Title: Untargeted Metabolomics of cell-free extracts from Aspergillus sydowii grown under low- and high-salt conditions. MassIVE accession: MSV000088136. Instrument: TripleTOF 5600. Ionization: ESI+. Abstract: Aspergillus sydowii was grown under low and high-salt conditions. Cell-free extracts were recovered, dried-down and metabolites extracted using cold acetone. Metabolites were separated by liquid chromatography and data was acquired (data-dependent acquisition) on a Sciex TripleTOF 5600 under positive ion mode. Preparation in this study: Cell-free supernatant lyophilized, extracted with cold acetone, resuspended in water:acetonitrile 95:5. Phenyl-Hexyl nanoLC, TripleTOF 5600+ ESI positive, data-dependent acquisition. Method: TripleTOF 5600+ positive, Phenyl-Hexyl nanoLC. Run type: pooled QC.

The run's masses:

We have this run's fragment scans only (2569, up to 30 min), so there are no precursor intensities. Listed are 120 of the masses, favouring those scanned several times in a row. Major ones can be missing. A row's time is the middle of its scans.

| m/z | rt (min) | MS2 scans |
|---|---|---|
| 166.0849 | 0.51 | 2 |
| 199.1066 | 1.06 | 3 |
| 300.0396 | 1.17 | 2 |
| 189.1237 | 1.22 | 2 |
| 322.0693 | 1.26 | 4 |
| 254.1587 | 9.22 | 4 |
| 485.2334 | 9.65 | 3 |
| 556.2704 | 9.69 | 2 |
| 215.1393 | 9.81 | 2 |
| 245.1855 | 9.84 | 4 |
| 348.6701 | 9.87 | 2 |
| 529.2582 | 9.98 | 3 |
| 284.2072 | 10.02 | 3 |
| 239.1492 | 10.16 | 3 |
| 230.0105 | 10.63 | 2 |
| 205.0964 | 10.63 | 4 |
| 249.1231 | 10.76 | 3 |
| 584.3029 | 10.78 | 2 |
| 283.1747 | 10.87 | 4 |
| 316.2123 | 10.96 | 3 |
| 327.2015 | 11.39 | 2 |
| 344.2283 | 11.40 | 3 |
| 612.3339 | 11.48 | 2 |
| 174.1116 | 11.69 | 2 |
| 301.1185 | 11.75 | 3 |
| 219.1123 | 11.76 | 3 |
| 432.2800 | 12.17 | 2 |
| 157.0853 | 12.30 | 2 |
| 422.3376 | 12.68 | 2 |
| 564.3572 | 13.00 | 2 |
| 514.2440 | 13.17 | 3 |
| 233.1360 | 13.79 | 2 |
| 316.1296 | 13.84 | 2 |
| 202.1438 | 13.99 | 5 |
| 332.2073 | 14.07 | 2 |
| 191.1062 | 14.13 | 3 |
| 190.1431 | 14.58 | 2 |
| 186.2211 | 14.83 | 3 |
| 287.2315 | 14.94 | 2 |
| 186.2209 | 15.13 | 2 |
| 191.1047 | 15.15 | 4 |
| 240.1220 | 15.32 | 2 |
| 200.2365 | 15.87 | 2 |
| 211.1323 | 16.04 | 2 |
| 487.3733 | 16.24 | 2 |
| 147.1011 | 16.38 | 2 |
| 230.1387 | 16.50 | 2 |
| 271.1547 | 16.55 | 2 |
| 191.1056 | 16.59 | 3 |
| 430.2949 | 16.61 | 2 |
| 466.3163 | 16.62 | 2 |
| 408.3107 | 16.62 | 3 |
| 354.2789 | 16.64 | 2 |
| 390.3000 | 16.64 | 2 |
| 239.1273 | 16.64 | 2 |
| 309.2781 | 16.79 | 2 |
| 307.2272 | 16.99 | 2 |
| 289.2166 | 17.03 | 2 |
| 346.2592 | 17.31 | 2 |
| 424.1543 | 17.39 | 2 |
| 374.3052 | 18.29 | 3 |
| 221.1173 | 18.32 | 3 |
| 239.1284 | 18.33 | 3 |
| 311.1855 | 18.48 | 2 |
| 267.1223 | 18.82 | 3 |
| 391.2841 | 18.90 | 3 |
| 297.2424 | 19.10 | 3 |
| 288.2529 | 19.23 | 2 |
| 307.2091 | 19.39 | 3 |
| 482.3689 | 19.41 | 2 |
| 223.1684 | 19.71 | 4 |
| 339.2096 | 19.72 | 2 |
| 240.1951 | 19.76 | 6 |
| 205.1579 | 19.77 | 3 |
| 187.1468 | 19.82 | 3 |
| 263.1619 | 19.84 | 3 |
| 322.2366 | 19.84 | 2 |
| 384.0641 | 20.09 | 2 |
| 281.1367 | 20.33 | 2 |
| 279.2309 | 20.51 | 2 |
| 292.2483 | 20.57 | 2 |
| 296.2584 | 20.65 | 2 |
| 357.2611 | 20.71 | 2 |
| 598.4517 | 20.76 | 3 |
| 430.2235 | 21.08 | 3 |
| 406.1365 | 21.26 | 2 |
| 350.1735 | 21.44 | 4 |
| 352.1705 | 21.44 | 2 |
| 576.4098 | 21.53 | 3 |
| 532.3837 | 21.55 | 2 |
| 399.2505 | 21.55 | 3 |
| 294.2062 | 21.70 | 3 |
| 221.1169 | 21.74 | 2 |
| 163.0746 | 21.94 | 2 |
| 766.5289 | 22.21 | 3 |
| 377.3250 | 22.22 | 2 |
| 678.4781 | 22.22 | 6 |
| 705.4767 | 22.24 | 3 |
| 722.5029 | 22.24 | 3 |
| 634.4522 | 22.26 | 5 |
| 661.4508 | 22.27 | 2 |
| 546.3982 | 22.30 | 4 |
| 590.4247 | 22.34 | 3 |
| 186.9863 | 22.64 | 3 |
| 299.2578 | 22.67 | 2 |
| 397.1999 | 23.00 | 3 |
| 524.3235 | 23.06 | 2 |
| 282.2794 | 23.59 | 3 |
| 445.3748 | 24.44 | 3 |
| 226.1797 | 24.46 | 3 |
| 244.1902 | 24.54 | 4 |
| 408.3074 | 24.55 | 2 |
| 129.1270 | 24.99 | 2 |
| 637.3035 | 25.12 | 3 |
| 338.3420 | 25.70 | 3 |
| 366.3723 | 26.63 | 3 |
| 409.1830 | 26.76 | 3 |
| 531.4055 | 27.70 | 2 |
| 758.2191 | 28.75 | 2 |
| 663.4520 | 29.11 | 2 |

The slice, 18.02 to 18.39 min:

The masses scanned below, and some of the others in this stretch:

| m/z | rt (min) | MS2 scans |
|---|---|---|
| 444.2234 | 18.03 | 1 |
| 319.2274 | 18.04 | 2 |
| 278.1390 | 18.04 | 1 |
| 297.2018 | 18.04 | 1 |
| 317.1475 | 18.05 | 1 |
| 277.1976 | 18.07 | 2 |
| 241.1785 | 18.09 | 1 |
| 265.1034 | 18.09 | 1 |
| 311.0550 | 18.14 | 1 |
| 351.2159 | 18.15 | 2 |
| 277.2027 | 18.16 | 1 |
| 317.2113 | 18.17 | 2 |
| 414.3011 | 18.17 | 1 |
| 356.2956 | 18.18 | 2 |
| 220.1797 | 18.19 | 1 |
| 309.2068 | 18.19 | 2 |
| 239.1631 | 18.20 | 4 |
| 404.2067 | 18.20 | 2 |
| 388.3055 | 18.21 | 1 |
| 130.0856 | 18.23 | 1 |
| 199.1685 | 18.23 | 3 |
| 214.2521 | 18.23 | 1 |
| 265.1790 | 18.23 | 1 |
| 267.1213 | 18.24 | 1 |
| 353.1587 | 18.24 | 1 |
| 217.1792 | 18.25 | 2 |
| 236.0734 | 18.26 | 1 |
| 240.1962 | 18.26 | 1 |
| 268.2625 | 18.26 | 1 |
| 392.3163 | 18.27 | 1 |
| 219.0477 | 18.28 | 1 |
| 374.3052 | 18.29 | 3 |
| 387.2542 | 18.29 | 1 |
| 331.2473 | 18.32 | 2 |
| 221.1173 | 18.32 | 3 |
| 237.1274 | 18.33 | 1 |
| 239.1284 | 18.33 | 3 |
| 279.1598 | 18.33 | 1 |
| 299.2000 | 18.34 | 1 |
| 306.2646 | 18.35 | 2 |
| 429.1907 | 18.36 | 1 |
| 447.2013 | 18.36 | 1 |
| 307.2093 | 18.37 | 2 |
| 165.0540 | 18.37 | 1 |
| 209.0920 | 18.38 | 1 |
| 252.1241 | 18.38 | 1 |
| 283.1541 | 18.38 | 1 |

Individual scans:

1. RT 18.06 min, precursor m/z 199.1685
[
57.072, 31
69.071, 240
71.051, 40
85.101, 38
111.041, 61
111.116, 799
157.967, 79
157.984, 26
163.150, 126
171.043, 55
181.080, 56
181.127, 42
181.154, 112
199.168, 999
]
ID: The ion is C12H23O2+.
Annotated peaks: m/z 199.168 precursor; m/z 163.150 C12H19+; m/z 111.116 C8H15+; m/z 85.101 C6H13+; m/z 69.071 C5H9+

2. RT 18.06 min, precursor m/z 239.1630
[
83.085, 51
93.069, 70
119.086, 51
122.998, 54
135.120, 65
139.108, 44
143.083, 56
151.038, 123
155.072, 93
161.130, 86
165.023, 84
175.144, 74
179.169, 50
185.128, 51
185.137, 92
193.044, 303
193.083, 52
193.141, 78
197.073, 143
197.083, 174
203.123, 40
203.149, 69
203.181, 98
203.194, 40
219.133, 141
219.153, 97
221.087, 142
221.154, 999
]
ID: Precursor loses H2O to 221.154. Small ions: 83.085 C6H11+. Formula: undetermined. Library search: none.

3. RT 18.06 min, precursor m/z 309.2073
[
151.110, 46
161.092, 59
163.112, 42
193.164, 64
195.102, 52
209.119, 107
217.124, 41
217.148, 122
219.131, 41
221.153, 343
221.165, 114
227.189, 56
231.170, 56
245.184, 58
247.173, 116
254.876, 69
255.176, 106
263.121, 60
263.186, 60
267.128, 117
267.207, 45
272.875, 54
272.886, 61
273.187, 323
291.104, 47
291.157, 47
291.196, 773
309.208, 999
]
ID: Best ion formula, uncertain: C18H29O4+. A better scan would help confirm this.
Structure candidates for C18H28O4 [M+H]+, most likely first: 10% CCC(O)C=CC1C=CC(=O)C1CCCCCCCC(=O)O; 9% CC12CCC3C(C(=O)OC4CC(O)CCC43C)C1CCC2O; 7% 9-J1-PhytoP, CCC1C(=O)C=CC1C=CC(O)CCCCCCCC(=O)O; 6% 9-B1-PhytoP, CCC1=C(C=CC(O)CCCCCCCC(=O)O)C(=O)CC1; 4% CCCCCC1=C(C=CC(O)CCCCC(=O)O)CCC1=O; 64% something else
Annotated peaks: m/z 309.208 precursor; m/z 291.196 C18H27O3+; m/z 273.187 C18H25O2+; m/z 255.176 C18H23O+; m/z 221.153 C14H21O2+; m/z 209.119 C12H17O3+; m/z 195.102 C11H15O3+; m/z 163.112 C11H15O+

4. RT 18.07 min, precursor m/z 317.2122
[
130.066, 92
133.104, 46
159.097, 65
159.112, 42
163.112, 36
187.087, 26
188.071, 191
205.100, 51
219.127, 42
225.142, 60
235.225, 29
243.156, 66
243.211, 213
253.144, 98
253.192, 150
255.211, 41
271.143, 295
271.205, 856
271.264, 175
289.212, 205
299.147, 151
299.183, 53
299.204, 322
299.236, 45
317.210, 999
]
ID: Likely formula C20H28O3 ([M+H]+, ion C20H29O3+).
Annotated peaks: m/z 317.210 precursor; m/z 299.204 C20H27O2+; m/z 271.205 C19H27O+; m/z 255.211 C19H27+; m/z 243.211 C18H27+; m/z 163.112 C11H15O+

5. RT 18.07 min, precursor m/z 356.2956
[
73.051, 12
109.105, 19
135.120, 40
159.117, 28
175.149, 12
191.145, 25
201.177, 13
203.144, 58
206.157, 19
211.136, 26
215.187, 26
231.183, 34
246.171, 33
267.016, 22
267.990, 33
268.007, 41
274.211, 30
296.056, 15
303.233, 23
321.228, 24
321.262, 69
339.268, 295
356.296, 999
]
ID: Best ion formula, uncertain: C24H38NO+. Another ion of the same compound would help confirm this.
Annotated peaks: m/z 356.296 precursor; m/z 339.268 C24H35O+; m/z 203.144 C14H19O+; m/z 191.145 C13H19O+; m/z 175.149 C13H19+; m/z 159.117 C12H15+

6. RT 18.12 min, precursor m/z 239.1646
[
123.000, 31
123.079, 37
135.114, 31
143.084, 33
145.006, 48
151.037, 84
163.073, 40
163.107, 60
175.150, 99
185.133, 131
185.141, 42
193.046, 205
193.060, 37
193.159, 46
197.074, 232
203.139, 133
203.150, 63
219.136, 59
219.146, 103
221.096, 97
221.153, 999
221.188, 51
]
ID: Precursor loses 3 H2O to 185.133. Candidate ion formulas, none certain: C14H23O3+, score 0.87. Top candidate: [M+H]+ of C14H22O3. If C14H23O3+: assigned ions: 221.153 C14H21O2+, 193.159 C13H21O+, 185.133 C14H17+, 175.150 C13H19+. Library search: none.

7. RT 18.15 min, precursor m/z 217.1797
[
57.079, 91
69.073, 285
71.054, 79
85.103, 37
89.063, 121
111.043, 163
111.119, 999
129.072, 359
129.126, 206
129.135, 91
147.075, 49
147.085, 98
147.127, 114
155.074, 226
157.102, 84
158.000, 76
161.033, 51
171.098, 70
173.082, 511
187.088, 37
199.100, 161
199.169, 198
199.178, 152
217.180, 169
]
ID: Likely formula C12H24O3 ([M+H]+, ion C12H25O3+).

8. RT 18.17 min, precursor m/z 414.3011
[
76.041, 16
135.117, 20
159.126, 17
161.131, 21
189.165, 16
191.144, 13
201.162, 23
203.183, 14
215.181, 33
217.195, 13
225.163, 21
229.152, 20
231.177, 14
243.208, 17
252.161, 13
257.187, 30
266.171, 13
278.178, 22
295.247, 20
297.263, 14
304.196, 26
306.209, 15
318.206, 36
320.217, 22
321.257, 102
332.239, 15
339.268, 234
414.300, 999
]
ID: The ion is C26H40NO3+.
Annotated peaks: m/z 414.300 precursor; m/z 339.268 C24H35O+; m/z 332.239 C24H30N+; m/z 321.257 C24H33+; m/z 318.206 C19H28NO3+; m/z 306.209 C18H28NO3+; m/z 278.178 C16H24NO3+; m/z 252.161 C14H22NO3+; m/z 231.177 C16H23O+; m/z 225.163 C17H21+; m/z 217.195 C16H25+; m/z 215.181 C16H23+; m/z 191.144 C13H19O+; m/z 189.165 C14H21+; m/z 135.117 C10H15+; m/z 76.041 C2H6NO2+

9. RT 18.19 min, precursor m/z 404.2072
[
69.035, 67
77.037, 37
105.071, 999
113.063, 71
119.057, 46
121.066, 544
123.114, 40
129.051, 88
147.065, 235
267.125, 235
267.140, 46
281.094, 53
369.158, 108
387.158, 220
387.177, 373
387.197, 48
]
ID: Likely formula C22H26O6 ([M+NH4]+, ion C22H30NO6+).
Structure candidates for C22H26O6 [M+NH4]+, most likely first: 31% Cc1ccc(C2OC3COC(c4ccc(C)cc4)OC3C(C(O)CO)O2)cc1; 5% CC1(c2ccccc2)OC2COC(C)(c3ccccc3)OC2C(C(O)CO)O1; 5% Cc1ccc(C2OCC(C3OC(c4ccc(C)cc4)OC3C(O)CO)O2)cc1; 4% Cc1ccc(C2OCC(C(O)C(O)C3COC(c4ccc(C)cc4)O3)O2)cc1; 3% Cc1ccccc1C1OC2COC(c3ccccc3C)OC2C(C(O)CO)O1; 52% something else
Annotated peaks: m/z 267.140 C18H19O2+; m/z 267.125 C14H19O5+; m/z 147.065 C6H11O4+; m/z 121.066 C8H9O+; m/z 105.071 C8H9+; m/z 69.035 C4H5O+

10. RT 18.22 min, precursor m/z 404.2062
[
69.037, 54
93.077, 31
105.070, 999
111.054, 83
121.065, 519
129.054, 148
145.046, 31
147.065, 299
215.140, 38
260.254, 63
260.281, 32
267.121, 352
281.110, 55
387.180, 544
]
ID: Likely formula C22H26O6 ([M+NH4]+, ion C22H30NO6+).
Structure candidates for C22H26O6 [M+NH4]+, most likely first: 47% Cc1ccc(C2OC3COC(c4ccc(C)cc4)OC3C(C(O)CO)O2)cc1; 6% Cc1cccc(C2OC3COC(c4cccc(C)c4)OC3C(C(O)CO)O2)c1; 5% Cc1ccccc1C1OC2COC(c3ccccc3C)OC2C(C(O)CO)O1; 4% Cc1ccc(C2OCC(C3OC(c4ccc(C)cc4)OC3C(O)CO)O2)cc1; 38% something else
Annotated peaks: m/z 387.180 C22H27O6+; m/z 267.121 C14H19O5+; m/z 147.065 C6H11O4+; m/z 129.054 C6H9O3+; m/z 121.065 C8H9O+; m/z 105.070 C8H9+

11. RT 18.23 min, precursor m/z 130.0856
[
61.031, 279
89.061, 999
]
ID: The ion is C6H12NO2+.
Annotated peaks: m/z 89.061 C4H9O2+

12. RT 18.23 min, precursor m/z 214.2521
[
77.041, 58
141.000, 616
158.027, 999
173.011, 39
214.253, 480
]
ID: Best ion formula, uncertain: C14H32N+. Much of the strong signal is not assigned to this ion.

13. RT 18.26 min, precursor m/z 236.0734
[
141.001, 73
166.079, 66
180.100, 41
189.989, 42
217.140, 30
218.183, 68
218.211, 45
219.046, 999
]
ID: [M+NH4]+ of C12H10O2S, probably Diphenylsulfone, O=S(=O)(c1ccccc1)c1ccccc1. A better scan would help confirm this.
Structure candidates for C12H10O2S [M+NH4]+, most likely first: 76% Diphenylsulfone, O=S(=O)(c1ccccc1)c1ccccc1; 24% something else
Annotated peaks: m/z 219.046 C12H11O2S+; m/z 141.001 C6H5O2S+

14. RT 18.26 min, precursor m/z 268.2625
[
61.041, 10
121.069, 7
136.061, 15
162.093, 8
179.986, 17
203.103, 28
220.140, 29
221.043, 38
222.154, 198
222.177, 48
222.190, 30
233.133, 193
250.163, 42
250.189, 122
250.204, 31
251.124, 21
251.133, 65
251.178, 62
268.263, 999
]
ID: Best ion formula, uncertain: C17H34NO+. Another ion of the same compound would help confirm this.

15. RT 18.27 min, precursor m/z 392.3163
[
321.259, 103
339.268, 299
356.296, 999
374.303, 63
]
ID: The ion is C24H42NO3+.
Annotated peaks: m/z 374.303 C24H40NO2+; m/z 356.296 C24H38NO+; m/z 339.268 C24H35O+; m/z 321.259 C24H33+

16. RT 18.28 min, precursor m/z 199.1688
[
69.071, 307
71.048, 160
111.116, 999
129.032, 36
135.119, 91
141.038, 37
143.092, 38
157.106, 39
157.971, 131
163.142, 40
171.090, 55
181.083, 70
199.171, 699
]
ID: The ion is C12H23O2+.
Annotated peaks: m/z 199.171 precursor; m/z 111.116 C8H15+; m/z 71.048 C4H7O+; m/z 69.071 C5H9+

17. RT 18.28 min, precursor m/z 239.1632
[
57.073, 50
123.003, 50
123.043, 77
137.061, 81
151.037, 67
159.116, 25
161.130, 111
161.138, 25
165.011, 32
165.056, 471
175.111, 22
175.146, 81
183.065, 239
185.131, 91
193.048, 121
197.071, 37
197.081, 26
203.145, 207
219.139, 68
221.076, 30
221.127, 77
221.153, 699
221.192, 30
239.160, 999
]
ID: Precursor loses H2O to 221.153, 3 H2O to 185.131. Formula: undetermined. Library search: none.

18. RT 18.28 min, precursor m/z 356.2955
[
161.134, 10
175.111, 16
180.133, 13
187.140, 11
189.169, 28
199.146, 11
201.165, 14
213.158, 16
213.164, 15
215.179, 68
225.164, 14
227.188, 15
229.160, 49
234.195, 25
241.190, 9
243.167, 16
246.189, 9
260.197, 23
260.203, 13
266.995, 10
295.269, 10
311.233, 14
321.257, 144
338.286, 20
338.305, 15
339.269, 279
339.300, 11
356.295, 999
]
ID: Best ion formula, uncertain: C24H38NO+.
Annotated peaks: m/z 356.295 precursor; m/z 339.269 C24H35O+; m/z 338.286 C24H36N+; m/z 321.257 C24H33+; m/z 260.203 C17H26NO+; m/z 229.160 C16H21O+; m/z 225.164 C17H21+; m/z 215.179 C16H23+; m/z 213.164 C16H21+; m/z 201.165 C15H21+; m/z 175.111 C12H15O+

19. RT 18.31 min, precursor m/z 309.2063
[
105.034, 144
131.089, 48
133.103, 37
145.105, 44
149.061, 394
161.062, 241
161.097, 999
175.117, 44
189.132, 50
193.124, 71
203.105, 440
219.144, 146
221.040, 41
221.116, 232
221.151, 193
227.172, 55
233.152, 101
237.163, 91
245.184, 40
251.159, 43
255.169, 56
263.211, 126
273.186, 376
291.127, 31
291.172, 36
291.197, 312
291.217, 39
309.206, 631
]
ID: Likely formula C18H28O4 ([M+H]+, ion C18H29O4+). A better scan would help confirm this.
Structure candidates for C18H28O4 [M+H]+, most likely first: 11% 9-L1-PhytoP (LMFA02030005), CCC1=C(C=CC(O)CCCCCCCC(=O)O)CCC1=O; 10% CCC(O)C=CC1C=CC(=O)C1CCCCCCCC(=O)O; 8% 9-A1-PhytoP, CCC1C=CC(=O)C1C=CC(O)CCCCCCCC(=O)O; 6% 16-J1-PhytoP, CCC(O)C=CC1C(=O)C=CC1CCCCCCCC(=O)O; 6% 16-B1-PhytoP (LMFA02030004), CCC(O)C=CC1=C(CCCCCCCC(=O)O)C(=O)CC1; 59% something else
Annotated peaks: m/z 309.206 precursor; m/z 291.197 C18H27O3+; m/z 273.186 C18H25O2+; m/z 237.163 C18H21+; m/z 221.116 C13H17O3+; m/z 193.124 C12H17O2+; m/z 161.097 C11H13O+; m/z 149.061 C9H9O2+; m/z 105.034 C7H5O+

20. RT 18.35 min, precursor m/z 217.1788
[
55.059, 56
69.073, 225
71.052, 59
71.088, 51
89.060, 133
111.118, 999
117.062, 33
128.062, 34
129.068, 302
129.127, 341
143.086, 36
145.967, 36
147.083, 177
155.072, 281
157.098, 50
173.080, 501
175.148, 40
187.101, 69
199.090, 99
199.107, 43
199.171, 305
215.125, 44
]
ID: Likely formula C12H24O3 ([M+H]+, ion C12H25O3+).
Structure candidates for C12H24O3 [M+H]+, most likely first: 20% CC(C)C(=O)OCC(C)(C)C(O)C(C)C; 3% 3-hydroxy-2,4,4-trimethylpentyl 2-methylpropanoate, CC(C)C(=O)OCC(C)C(O)C(C)(C)C; 3% Propanoic acid, 2-methyl-, 2-ethyl-3-hydroxyhexyl ester, CCCC(O)C(CC)COC(=O)C(C)C; 74% something else
Annotated peaks: m/z 199.171 C12H23O2+; m/z 129.127 C8H17O+; m/z 111.118 C8H15+

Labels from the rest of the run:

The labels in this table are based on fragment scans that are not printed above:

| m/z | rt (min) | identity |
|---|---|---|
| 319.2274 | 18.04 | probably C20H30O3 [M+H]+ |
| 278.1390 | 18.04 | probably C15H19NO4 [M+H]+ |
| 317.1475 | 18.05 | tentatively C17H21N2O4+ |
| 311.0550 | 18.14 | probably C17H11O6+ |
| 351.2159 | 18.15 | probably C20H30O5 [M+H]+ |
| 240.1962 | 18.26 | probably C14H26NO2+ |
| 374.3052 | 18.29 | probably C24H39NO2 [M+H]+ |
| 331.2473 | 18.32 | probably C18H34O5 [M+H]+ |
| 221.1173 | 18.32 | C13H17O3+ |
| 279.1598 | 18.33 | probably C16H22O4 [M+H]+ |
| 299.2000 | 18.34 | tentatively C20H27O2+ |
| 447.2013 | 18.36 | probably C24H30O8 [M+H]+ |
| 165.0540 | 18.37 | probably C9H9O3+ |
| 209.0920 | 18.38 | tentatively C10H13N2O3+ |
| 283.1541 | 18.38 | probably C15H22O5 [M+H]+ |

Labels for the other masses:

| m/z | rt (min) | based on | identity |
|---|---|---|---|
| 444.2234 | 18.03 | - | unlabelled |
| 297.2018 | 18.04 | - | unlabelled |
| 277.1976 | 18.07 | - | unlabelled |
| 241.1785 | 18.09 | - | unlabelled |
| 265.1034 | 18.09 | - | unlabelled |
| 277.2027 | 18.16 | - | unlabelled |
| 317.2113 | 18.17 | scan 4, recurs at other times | probably C20H28O3 [M+H]+ (perhaps background, or a peak's tail) |
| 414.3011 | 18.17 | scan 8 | C26H40NO3+ |
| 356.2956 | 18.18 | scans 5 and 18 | tentatively C24H38NO+ |
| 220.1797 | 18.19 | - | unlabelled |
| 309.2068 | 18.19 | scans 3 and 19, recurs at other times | probably C18H28O4 [M+H]+ (perhaps background, or a peak's tail) |
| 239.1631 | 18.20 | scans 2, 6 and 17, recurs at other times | unlabelled (perhaps background, or a peak's tail) |
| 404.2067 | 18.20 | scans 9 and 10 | probably C22H26O6 [M+NH4]+ |
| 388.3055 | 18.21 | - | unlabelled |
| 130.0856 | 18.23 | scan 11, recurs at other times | C6H12NO2+ (perhaps background, or a peak's tail) |
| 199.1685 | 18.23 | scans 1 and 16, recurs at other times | C12H23O2+ (perhaps background, or a peak's tail) |
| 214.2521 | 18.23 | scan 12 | tentatively C14H32N+ (the spectrum may be mixed) |
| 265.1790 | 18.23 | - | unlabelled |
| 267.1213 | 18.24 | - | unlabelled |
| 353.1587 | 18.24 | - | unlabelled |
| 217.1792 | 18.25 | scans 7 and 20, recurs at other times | probably C12H24O3 [M+H]+ (perhaps background, or a peak's tail) |
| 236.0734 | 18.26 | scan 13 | likely Diphenylsulfone, C12H10O2S [M+NH4]+, usually a lab contaminant |
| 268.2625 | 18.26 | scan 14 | tentatively C17H34NO+ |
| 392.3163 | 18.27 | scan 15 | C24H42NO3+ |
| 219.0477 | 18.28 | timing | probably [M+H]+ of the molecule that gives 236.0734 (likely Diphenylsulfone), usually a lab contaminant |
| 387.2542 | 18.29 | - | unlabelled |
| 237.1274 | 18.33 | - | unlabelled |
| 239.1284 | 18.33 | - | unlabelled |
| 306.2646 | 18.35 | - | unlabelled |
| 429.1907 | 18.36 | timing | probably [M+H-H2O]+ of the molecule that gives 447.2013 (C24H30O8) |
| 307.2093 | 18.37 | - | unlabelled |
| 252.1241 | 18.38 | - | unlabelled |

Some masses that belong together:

- At 18.26 min, 2 masses probably come from one molecule, likely Diphenylsulfone (C12H10O2S), usually a lab contaminant: 236.0734 [M+NH4]+ and 219.0477 [M+H]+.
- At 18.36 min, 2 masses probably come from one molecule, C24H30O8: 447.2013 [M+H]+ and 429.1907 [M+H-H2O]+.